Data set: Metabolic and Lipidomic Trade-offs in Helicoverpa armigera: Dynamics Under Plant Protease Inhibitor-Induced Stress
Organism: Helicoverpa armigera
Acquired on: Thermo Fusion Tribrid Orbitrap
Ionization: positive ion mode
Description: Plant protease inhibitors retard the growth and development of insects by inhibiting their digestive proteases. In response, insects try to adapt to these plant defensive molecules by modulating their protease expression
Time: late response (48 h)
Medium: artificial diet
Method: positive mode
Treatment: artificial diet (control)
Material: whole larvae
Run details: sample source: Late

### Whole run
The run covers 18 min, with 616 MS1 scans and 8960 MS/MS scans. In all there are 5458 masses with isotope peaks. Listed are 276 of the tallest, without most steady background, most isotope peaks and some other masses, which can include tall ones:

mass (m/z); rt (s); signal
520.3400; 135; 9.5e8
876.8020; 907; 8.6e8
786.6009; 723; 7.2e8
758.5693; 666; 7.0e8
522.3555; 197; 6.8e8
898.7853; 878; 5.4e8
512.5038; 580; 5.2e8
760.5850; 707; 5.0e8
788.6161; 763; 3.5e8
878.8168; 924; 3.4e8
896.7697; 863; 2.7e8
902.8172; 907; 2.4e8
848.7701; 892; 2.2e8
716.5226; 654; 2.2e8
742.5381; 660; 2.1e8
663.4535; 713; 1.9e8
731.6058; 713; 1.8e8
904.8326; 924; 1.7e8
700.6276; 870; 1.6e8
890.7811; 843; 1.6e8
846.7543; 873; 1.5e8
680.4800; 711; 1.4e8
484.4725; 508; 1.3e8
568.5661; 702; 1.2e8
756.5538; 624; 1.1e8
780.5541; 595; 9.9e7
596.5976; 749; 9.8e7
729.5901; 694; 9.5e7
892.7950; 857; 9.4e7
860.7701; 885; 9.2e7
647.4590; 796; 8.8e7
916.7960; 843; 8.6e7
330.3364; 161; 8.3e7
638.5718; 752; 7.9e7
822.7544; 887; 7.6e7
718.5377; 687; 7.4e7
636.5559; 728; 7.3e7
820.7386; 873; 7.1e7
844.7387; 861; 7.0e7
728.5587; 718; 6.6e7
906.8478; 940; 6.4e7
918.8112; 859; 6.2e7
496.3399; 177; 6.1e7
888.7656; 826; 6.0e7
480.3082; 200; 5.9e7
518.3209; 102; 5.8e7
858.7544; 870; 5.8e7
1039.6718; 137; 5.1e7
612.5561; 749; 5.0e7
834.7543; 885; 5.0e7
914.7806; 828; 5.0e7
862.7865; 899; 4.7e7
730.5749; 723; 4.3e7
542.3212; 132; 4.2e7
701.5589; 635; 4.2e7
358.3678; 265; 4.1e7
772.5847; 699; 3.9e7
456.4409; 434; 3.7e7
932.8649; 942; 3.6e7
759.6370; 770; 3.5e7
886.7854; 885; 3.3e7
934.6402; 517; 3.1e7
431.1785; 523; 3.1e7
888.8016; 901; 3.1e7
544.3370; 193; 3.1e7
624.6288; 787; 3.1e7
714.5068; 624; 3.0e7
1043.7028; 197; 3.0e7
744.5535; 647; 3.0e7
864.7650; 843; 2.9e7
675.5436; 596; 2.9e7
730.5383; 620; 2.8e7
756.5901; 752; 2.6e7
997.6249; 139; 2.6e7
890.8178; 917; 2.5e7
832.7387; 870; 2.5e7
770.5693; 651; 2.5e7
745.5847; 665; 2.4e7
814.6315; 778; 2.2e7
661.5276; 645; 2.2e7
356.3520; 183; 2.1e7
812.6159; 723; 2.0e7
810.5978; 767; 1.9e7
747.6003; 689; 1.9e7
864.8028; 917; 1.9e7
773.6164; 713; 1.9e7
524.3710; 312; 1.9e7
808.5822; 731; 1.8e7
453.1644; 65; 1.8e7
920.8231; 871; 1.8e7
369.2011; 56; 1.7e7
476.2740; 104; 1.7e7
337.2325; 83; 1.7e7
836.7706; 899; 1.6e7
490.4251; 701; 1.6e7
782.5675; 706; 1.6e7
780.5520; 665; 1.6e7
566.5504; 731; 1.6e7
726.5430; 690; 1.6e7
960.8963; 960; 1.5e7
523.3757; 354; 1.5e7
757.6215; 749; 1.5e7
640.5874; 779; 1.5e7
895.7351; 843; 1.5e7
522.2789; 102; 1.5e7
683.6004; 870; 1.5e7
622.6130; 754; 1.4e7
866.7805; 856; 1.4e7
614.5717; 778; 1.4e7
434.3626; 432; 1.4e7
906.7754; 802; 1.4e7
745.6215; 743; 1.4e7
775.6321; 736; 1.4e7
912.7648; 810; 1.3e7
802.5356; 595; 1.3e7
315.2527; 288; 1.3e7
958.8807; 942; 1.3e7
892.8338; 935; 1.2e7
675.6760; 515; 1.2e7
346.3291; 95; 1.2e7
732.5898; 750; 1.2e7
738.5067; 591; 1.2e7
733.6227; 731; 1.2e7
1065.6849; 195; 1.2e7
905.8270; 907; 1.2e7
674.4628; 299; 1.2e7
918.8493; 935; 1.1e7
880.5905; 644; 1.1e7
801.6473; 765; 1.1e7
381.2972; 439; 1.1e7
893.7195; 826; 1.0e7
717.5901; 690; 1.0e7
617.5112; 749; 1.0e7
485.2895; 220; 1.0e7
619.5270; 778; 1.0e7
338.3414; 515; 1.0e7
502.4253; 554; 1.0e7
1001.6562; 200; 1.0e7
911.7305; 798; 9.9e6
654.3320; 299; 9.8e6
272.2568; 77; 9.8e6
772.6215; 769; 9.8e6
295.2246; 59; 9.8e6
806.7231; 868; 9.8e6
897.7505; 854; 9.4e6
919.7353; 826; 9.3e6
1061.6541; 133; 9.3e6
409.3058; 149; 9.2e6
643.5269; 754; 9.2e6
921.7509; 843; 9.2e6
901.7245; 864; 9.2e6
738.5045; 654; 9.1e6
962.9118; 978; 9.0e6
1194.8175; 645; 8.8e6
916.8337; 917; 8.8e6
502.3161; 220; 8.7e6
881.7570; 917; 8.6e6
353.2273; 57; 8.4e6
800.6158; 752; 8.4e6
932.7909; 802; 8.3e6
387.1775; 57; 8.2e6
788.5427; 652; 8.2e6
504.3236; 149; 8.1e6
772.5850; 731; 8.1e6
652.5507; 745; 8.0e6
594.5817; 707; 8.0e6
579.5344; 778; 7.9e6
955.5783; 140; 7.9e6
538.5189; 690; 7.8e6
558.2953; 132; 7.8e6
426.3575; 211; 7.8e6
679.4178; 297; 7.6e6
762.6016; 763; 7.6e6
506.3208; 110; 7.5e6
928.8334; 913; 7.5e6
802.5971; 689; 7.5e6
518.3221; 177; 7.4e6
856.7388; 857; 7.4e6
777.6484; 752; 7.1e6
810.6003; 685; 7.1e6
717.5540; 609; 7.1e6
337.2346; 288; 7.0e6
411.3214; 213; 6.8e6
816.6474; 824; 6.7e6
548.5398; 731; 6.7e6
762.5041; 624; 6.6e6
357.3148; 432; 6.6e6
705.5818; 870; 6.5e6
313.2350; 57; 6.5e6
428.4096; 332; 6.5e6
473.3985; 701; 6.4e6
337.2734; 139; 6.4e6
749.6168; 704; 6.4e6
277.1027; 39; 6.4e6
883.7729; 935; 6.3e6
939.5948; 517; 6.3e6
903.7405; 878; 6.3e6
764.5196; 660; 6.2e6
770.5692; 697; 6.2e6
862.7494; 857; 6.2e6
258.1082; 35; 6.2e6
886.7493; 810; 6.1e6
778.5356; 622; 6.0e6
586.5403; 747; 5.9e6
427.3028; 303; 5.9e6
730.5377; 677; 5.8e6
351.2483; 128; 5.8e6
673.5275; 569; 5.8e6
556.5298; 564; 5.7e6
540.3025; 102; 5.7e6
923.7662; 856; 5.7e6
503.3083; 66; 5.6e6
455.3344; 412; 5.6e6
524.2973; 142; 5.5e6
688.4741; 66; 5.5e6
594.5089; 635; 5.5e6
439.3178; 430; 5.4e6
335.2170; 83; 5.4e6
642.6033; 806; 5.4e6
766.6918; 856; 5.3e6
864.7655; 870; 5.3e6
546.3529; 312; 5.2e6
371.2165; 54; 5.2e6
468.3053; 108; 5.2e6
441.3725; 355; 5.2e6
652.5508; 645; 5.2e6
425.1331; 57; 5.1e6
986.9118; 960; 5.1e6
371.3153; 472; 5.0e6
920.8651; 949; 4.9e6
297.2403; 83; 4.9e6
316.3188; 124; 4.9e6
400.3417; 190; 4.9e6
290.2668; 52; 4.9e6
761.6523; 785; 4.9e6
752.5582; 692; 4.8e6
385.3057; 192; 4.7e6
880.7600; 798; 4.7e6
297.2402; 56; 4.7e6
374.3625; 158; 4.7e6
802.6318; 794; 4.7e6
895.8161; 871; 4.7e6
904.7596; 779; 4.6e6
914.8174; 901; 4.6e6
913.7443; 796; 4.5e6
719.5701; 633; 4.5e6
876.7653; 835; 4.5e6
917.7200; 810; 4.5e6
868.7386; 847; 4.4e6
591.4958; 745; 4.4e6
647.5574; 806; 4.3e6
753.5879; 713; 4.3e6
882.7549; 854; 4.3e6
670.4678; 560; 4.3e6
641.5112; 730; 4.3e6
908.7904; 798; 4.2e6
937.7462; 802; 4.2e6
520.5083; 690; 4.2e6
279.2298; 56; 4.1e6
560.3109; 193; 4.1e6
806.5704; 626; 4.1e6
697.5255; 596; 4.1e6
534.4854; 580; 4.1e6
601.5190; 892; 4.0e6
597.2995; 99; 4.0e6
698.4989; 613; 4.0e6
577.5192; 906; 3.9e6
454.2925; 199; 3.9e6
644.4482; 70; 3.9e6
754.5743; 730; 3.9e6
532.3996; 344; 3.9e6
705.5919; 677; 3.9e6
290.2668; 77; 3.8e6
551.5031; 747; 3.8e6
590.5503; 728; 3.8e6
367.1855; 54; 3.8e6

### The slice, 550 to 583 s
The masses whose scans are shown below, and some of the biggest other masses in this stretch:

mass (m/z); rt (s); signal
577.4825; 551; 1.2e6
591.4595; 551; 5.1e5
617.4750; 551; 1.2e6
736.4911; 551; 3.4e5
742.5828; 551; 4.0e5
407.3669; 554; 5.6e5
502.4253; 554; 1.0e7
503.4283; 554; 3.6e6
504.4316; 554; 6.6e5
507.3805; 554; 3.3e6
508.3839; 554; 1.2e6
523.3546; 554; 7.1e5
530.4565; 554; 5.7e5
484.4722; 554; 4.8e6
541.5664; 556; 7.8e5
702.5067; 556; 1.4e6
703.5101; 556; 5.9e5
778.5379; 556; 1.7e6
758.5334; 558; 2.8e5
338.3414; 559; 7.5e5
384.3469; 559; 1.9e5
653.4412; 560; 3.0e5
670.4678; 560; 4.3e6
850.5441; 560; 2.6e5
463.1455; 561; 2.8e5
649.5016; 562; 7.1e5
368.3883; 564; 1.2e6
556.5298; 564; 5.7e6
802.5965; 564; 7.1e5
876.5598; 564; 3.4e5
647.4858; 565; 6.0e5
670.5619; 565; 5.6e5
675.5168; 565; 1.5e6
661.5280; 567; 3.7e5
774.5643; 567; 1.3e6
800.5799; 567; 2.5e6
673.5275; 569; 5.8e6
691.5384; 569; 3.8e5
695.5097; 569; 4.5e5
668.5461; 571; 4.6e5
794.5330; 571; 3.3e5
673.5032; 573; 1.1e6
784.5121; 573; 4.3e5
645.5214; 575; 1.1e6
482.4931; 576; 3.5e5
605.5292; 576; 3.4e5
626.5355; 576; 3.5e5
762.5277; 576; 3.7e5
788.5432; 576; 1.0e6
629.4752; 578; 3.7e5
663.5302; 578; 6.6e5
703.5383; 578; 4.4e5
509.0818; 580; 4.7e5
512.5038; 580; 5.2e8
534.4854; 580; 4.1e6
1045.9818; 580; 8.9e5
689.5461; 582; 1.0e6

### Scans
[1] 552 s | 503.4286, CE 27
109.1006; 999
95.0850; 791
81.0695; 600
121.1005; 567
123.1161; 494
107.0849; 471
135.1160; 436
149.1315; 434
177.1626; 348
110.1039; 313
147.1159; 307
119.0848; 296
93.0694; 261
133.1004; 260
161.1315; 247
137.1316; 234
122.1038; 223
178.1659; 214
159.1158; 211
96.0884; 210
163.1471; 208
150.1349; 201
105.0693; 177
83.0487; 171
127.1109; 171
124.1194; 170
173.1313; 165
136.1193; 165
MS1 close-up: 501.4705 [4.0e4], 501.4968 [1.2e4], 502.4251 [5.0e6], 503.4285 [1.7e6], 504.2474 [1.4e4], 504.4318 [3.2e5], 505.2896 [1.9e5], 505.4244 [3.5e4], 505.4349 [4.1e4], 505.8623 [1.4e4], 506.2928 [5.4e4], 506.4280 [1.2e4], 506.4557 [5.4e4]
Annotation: Likely formula C32H52O3 ([M+NH4]+, ion C32H56NO3+). The selected precursor is its M+1 isotope peak. (p = 0.89)

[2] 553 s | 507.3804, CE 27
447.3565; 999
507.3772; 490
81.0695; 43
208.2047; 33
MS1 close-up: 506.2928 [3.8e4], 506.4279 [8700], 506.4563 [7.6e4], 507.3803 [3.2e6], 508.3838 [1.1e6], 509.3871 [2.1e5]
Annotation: Likely formula C32H52O3 ([M+Na]+, ion C32H52NaO3+). (p = 0.82).
Annotated peaks:
- 507.3772 = precursor
- 447.3565 = C30H48NaO+
- 81.0695 = C6H9+

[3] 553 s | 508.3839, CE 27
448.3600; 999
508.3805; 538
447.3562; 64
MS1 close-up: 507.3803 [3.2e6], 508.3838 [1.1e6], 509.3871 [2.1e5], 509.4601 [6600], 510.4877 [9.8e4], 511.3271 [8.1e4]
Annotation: Ion formula C32H52NaO3+; adduct and structure open. The selected precursor is its M+1 isotope peak.

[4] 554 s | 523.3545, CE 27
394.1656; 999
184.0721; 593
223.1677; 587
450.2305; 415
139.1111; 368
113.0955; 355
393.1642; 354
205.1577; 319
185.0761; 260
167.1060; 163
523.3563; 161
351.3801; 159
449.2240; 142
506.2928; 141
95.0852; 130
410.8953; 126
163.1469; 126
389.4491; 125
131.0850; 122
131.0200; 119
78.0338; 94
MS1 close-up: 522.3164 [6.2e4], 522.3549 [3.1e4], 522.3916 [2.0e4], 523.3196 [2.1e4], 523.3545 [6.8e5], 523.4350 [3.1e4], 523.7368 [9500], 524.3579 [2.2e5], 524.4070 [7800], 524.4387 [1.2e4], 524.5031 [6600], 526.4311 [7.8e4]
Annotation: Appears at about the same time as scan 2, and together they fit one molecule, C32H52O3, as [M+Na]+ there and [M+K]+ here. From this scan alone: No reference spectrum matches. No confident formula. Small ions: 163.1469 C12H19+, 139.1111 C9H15O+, 131.0850 C10H11+, 113.0955 C7H13O+, 95.0852 C7H11+, 78.0338 C5H4N+.

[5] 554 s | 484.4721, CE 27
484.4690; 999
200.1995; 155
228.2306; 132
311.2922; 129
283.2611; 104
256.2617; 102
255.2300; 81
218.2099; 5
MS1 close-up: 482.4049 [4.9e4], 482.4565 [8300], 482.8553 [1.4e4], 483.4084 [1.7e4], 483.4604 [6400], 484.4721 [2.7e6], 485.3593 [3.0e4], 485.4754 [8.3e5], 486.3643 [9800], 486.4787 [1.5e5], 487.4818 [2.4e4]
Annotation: C30H62NO3+ fits the precursor's mass; [M+H]+ of C30H61NO3. Structure not assigned.
Annotated peaks:
- 484.4690 = precursor
- 311.2922 = C20H39O2+
- 283.2611 = C18H35O2+
- 256.2617 = C16H34NO+
- 255.2300 = C16H31O2+
- 228.2306 = C14H30NO+
- 200.1995 = C12H26NO+

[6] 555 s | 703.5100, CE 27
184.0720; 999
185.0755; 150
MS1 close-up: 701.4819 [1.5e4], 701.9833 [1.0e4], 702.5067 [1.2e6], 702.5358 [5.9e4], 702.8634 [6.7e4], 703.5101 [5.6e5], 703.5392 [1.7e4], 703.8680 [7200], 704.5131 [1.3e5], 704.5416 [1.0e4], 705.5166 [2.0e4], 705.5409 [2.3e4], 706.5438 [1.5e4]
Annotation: [M+H]+ of PC 30:2, C38H72NO8P. The selected precursor is its M+1 isotope peak. (p = 0.92)

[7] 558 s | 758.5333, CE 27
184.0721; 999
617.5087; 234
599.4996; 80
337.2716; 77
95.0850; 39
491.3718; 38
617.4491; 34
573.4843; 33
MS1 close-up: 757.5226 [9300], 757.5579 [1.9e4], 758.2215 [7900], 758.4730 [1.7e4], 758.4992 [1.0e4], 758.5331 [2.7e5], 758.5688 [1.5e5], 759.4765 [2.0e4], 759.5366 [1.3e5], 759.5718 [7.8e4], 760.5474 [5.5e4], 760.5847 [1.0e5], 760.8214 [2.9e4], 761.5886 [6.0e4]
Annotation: Ion formula C41H77NO9P+; adduct and structure open. (p = 0.92).
Annotated peaks:
- 617.5087 = C39H69O5+
- 599.4996 = C39H67O4+
- 337.2716 = C21H37O3+
- 184.0721 = C5H15NO4P+

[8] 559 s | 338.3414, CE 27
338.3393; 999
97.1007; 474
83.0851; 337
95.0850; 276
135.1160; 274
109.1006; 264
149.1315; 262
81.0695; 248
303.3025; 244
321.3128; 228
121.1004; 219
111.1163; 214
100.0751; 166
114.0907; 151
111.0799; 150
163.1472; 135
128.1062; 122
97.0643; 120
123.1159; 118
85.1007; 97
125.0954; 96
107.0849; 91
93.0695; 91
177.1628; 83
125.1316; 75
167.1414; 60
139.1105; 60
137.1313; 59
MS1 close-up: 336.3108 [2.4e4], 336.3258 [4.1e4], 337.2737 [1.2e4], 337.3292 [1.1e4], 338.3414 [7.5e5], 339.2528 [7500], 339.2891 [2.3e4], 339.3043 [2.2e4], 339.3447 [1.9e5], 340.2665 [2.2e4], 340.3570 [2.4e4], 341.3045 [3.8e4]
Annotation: Ion formula C22H44NO+; adduct and structure open. (p = 1.00). Likely class: Fatty Acyls. Possibly formed in the source.
Annotated peaks:
- 338.3393 = precursor
- 321.3128 = C22H41O+
- 303.3025 = C22H39+
- 177.1628 = C13H21+
- 167.1414 = C11H19O+
- 163.1472 = C12H19+
- 149.1315 = C11H17+
- 139.1105 = C9H15O+
- 137.1313 = C10H17+
- 135.1160 = C10H15+
- 128.1062 = C7H14NO+
- 125.1316 = C9H17+
- 125.0954 = C8H13O+
- 123.1159 = C9H15+
- 121.1004 = C9H13+
- 114.0907 = C6H12NO+
- 111.1163 = C8H15+
- 111.0799 = C7H11O+
- 109.1006 = C8H13+
- 107.0849 = C8H11+
- 100.0751 = C5H10NO+
- 97.1007 = C7H13+
- 97.0643 = C6H9O+
- 95.0850 = C7H11+
- 93.0695 = C7H9+
- 85.1007 = C6H13+
- 83.0851 = C6H11+
- 81.0695 = C6H9+

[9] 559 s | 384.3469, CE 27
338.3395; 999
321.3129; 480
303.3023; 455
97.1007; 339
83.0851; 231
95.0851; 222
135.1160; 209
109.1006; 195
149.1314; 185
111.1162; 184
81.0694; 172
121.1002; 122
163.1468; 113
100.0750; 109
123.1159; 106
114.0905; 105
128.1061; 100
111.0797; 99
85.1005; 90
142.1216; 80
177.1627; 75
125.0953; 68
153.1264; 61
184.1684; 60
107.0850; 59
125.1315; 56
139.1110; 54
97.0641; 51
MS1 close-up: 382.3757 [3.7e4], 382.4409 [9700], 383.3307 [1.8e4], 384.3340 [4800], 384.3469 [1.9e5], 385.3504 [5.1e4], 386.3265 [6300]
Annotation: Likely formula C23H45NO3 ([M+H]+, ion C23H46NO3+). (p = 0.93).
Chance of each structure for C23H45NO3 [M+H]+:
- 23-amino-23-oxotricosanoic acid, NC(=O)CCCCCCCCCCCCCCCCCCCCCC(=O)O, p=0.13
- something else, p=0.87
Annotated peaks:
- 338.3395 = C22H44NO+
- 321.3129 = C22H41O+
- 303.3023 = C22H39+
- 184.1684 = C11H22NO+
- 177.1627 = C13H21+
- 163.1468 = C12H19+
- 153.1264 = C10H17O+
- 149.1314 = C11H17+
- 142.1216 = C8H16NO+
- 139.1110 = C9H15O+
- 135.1160 = C10H15+
- 128.1061 = C7H14NO+
- 125.1315 = C9H17+
- 125.0953 = C8H13O+
- 123.1159 = C9H15+
- 121.1002 = C9H13+
- 114.0905 = C6H12NO+
- 111.1162 = C8H15+
- 111.0797 = C7H11O+
- 109.1006 = C8H13+
- 107.0850 = C8H11+
- 100.0750 = C5H10NO+
- 97.1007 = C7H13+
- 97.0641 = C6H9O+
- 95.0851 = C7H11+
- 85.1005 = C6H13+
- 83.0851 = C6H11+
- 81.0694 = C6H9+

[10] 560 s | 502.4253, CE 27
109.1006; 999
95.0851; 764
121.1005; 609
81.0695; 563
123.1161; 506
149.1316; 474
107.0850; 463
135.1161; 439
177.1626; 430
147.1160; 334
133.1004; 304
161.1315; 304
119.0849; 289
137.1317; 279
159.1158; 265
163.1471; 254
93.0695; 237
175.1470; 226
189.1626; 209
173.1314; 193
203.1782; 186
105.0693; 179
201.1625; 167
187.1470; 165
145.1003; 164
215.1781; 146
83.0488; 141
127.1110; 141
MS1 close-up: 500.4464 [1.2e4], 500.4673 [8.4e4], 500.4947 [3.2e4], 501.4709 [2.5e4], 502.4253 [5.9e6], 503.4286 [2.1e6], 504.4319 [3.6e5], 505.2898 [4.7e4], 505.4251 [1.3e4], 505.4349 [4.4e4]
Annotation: Appears at about the same time as scan 2, and the two masses fit one molecule, C32H52O3, as [M+Na]+ there and [M+NH4]+ here. That would make the ion C32H56NO3+.
Annotated peaks:
- 215.1781 = C16H23+
- 203.1782 = C15H23+
- 201.1625 = C15H21+
- 189.1626 = C14H21+
- 187.1470 = C14H19+
- 177.1626 = C13H21+
- 175.1470 = C13H19+
- 173.1314 = C13H17+
- 163.1471 = C12H19+
- 161.1315 = C12H17+
- 159.1158 = C12H15+
- 149.1316 = C11H17+
- 147.1160 = C11H15+
- 145.1003 = C11H13+
- 137.1317 = C10H17+
- 135.1161 = C10H15+
- 133.1004 = C10H13+
- 127.1110 = C8H15O+
- 123.1161 = C9H15+
- 121.1005 = C9H13+
- 119.0849 = C9H11+
- 109.1006 = C8H13+
- 107.0850 = C8H11+
- 105.0693 = C8H9+
- 95.0851 = C7H11+
- 93.0695 = C7H9+
- 83.0488 = C5H7O+
- 81.0695 = C6H9+

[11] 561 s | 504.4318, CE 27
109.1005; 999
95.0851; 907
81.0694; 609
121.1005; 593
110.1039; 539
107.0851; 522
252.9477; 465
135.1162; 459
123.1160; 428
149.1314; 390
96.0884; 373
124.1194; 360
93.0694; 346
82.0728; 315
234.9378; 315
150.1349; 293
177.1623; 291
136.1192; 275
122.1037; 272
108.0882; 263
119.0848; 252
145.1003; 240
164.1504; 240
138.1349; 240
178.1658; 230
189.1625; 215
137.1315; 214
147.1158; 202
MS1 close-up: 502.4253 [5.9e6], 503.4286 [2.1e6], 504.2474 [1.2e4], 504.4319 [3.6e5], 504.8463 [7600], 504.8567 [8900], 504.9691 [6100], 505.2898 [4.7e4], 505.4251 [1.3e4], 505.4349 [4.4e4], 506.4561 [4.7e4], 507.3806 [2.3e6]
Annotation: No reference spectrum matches. No confident formula. Small ions: 149.1314 C11H17+, 147.1158 C11H15+, 145.1003 C11H13+, 137.1315 C10H17+, 135.1162 C10H15+, 123.1160 C9H15+, 121.1005 C9H13+, 119.0848 C9H11+, 109.1005 C8H13+, 107.0851 C8H11+, 95.0851 C7H11+, 93.0694 C7H9+, 81.0694 C6H9+.

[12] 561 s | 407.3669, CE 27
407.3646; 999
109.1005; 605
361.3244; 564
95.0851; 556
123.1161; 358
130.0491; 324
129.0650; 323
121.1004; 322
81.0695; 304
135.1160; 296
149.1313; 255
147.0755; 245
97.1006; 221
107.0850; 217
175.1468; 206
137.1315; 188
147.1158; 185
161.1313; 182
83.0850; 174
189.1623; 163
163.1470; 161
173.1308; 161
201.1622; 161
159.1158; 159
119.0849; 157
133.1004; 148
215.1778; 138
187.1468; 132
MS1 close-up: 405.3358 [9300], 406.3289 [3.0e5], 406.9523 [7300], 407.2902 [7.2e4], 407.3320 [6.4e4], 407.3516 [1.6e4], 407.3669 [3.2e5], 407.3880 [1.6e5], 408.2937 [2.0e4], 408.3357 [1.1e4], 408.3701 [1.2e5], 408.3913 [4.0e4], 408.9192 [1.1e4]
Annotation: Ion formula C30H47+; adduct and structure open. (p = 0.97).
Annotated peaks:
- 407.3646 = precursor
- 215.1778 = C16H23+
- 201.1622 = C15H21+
- 189.1623 = C14H21+
- 187.1468 = C14H19+
- 175.1468 = C13H19+
- 173.1308 = C13H17+
- 163.1470 = C12H19+
- 161.1313 = C12H17+
- 159.1158 = C12H15+
- 149.1313 = C11H17+
- 147.1158 = C11H15+
- 137.1315 = C10H17+
- 135.1160 = C10H15+
- 133.1004 = C10H13+
- 123.1161 = C9H15+
- 121.1004 = C9H13+
- 119.0849 = C9H11+
- 109.1005 = C8H13+
- 107.0850 = C8H11+
- 97.1006 = C7H13+
- 95.0851 = C7H11+
- 83.0850 = C6H11+
- 81.0695 = C6H9+

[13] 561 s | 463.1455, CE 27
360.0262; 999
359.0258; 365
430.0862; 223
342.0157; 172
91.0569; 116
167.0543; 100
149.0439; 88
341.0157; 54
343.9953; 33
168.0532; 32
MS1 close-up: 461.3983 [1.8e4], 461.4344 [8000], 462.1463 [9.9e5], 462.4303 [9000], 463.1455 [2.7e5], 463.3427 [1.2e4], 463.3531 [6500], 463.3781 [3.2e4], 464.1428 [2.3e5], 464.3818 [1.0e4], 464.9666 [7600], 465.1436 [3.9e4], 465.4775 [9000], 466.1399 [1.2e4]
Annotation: Likely siloxane background ion. This scan alone may not settle the call. (p = 0.93)

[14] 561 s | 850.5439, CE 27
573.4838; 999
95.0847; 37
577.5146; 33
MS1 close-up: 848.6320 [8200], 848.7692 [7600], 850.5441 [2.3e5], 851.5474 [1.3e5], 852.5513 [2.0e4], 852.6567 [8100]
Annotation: Lipid: PI 34:3 (C43H77O13P, [M+NH4]+).
Annotated peaks:
- 573.4838 = C37H65O4+

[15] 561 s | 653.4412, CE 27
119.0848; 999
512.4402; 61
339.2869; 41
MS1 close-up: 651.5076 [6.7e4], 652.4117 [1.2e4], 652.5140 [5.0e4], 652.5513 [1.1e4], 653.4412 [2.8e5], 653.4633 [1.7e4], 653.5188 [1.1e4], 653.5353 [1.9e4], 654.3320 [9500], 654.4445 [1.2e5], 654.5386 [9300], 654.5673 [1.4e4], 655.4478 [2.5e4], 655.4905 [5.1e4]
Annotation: Tentative composition C40H61O7+. Another ion of the same compound would help confirm this. (p = 0.75).
Annotated peaks:
- 339.2869 = C21H39O3+
- 119.0848 = C9H11+

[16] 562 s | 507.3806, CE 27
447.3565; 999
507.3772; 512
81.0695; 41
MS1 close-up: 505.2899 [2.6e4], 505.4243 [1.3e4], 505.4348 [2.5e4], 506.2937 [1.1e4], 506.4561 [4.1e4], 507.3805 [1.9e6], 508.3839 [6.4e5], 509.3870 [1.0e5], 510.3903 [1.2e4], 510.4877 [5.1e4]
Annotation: Likely formula C32H52O3 ([M+Na]+, ion C32H52NaO3+). (p = 0.82).
Annotated peaks:
- 507.3772 = precursor
- 447.3565 = C30H48NaO+
- 81.0695 = C6H9+

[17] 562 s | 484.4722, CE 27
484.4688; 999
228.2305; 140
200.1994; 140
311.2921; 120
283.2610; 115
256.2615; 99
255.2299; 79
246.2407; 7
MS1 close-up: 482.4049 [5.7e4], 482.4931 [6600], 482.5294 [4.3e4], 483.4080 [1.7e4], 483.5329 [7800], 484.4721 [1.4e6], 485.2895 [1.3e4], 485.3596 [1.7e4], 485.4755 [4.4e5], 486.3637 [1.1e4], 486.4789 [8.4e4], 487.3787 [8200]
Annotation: Ion C30H62NO3+; neutral C30H61NO3, RDBE 1; structure open.
Annotated peaks:
- 484.4688 = precursor
- 311.2921 = C20H39O2+
- 283.2610 = C18H35O2+
- 256.2615 = C16H34NO+
- 255.2299 = C16H31O2+
- 246.2407 = C14H32NO2+
- 228.2305 = C14H30NO+
- 200.1994 = C12H26NO+

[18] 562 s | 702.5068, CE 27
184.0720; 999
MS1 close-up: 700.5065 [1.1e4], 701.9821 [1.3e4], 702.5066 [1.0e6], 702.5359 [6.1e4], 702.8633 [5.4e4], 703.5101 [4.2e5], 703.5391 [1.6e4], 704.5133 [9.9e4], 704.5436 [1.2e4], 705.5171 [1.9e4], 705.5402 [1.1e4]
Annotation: PC 30:2, C38H72NO8P, [M+H]+; phosphatidylcholine by its class-specific fragments.
Annotated peaks:
- 184.0720 = C5H15NO4P+

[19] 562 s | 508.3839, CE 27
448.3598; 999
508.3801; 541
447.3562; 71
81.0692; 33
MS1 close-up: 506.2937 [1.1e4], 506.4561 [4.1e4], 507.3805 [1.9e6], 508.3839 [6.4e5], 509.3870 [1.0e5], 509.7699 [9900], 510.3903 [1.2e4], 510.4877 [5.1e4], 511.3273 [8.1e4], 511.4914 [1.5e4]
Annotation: Ion formula C32H52NaO3+; adduct and structure open. The selected precursor is its M+1 isotope peak.

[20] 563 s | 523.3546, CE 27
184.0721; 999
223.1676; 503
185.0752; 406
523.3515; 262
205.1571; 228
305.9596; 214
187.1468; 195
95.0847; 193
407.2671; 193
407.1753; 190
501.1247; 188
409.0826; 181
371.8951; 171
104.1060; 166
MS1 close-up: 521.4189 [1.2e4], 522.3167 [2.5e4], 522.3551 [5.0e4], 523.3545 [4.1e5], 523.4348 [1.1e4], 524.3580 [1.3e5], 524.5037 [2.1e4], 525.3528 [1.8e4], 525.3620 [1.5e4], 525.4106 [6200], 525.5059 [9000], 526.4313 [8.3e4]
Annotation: Appears at about the same time as scan 2, and together they fit one molecule, C32H52O3, as [M+Na]+ there and [M+K]+ here. From this scan alone: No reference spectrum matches. No confident formula. Small ions: 104.1060 C5H14NO+, 95.0847 C7H11+. Commonly read as 104.1060 (choline), though other structures fit.

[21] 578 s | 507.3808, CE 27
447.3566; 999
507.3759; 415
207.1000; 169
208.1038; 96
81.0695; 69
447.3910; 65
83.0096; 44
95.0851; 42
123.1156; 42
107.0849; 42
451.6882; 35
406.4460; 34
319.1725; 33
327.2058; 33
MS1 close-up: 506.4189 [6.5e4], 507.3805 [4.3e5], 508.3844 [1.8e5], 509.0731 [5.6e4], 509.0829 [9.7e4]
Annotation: Likely formula C32H52O3 ([M+Na]+, ion C32H52NaO3+). (p = 0.79). Likely class: Prenol lipids.
Annotated peaks:
- 507.3759 = precursor
- 447.3566 = C30H48NaO+
- 207.1000 = C12H15O3+
- 123.1156 = C9H15+
- 107.0849 = C8H11+
- 95.0851 = C7H11+
- 83.0096 = C2H4NaO2+
- 81.0695 = C6H9+

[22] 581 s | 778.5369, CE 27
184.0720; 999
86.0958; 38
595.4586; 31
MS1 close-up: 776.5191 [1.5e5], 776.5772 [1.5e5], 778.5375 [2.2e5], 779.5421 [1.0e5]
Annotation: phosphatidylcholine; PC 36:6; C44H76NO8P; [M+H]+.
Annotated peaks:
- 184.0720 = C5H15NO4P+

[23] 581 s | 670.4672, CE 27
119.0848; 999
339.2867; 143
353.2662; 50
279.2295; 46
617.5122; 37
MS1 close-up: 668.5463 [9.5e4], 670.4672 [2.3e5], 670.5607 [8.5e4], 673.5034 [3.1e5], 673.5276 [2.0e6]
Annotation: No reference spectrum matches. Tentative formulas, best first: C40H64NO7+, score 0.81. If C40H64NO7+: fragment formulas: 353.2662 C21H37O4+, 339.2867 C21H39O3+, 279.2295 C18H31O2+, 119.0848 C9H11+.

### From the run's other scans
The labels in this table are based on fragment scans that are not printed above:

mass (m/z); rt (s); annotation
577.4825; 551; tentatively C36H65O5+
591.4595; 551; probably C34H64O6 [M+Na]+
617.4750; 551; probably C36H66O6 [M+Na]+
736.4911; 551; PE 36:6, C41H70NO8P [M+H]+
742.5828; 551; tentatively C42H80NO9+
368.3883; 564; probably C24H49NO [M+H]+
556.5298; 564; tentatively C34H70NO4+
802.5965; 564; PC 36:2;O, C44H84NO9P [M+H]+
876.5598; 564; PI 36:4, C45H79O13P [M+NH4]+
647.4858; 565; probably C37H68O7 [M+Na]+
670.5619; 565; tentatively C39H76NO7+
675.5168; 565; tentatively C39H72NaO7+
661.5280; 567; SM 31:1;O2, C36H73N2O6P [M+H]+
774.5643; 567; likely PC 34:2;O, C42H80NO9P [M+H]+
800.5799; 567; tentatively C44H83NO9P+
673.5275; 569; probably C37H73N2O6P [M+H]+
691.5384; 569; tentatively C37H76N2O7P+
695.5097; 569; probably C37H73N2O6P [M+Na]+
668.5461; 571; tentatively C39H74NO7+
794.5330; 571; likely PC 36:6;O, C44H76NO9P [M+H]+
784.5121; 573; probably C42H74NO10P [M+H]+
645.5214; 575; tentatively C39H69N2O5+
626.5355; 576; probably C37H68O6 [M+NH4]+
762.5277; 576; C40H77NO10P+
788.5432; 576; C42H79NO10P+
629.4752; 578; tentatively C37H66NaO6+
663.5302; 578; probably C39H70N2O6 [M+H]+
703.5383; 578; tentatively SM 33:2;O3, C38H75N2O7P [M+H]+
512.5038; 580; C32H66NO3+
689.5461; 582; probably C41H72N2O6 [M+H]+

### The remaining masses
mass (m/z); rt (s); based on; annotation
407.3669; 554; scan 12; C30H47+
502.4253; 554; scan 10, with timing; probably [M+NH4]+ of the molecule that gives 507.3805 (C32H52O3)
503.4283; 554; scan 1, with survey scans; probably an isotope peak of 502.4253
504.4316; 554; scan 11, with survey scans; probably an isotope peak of 502.4253
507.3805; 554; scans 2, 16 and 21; probably C32H52O3 [M+Na]+
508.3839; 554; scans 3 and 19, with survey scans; probably an isotope peak of 507.3805
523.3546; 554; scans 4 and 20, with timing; probably [M+K]+ of the molecule that gives 507.3805 (C32H52O3)
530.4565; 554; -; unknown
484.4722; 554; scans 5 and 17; probably C30H61NO3 [M+H]+
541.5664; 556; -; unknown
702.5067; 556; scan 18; PC 30:2, C38H72NO8P [M+H]+
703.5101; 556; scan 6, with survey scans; probably an isotope peak of 702.5067
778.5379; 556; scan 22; PC 36:6, C44H76NO8P [M+H]+
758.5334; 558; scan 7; C41H77NO9P+
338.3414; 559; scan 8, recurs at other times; C22H44NO+ (perhaps background, or a peak's tail)
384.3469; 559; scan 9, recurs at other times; probably C23H45NO3 [M+H]+ (perhaps background, or a peak's tail)
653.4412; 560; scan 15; tentatively C40H61O7+
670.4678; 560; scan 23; unknown
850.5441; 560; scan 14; PI 34:3, C43H77O13P [M+NH4]+
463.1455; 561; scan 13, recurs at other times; probably a siloxane background ion (perhaps background, or a peak's tail)
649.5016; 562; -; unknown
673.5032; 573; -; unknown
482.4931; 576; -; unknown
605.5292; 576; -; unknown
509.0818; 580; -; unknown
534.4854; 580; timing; probably [M+Na]+ of the molecule that gives 512.5038 (C32H65NO3)
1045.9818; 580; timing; probably [2M+Na]+ of the molecule that gives 512.5038 (C32H65NO3)

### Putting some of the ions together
- At 554 s, 3 masses probably come from one molecule, C32H52O3: 507.3805 [M+Na]+, 502.4253 [M+NH4]+ and 523.3546 [M+K]+.
- At 580 s, 3 masses probably come from one molecule, C32H65NO3: 512.5038 [M+H]+, 534.4854 [M+Na]+ and 1045.9818 [2M+Na]+.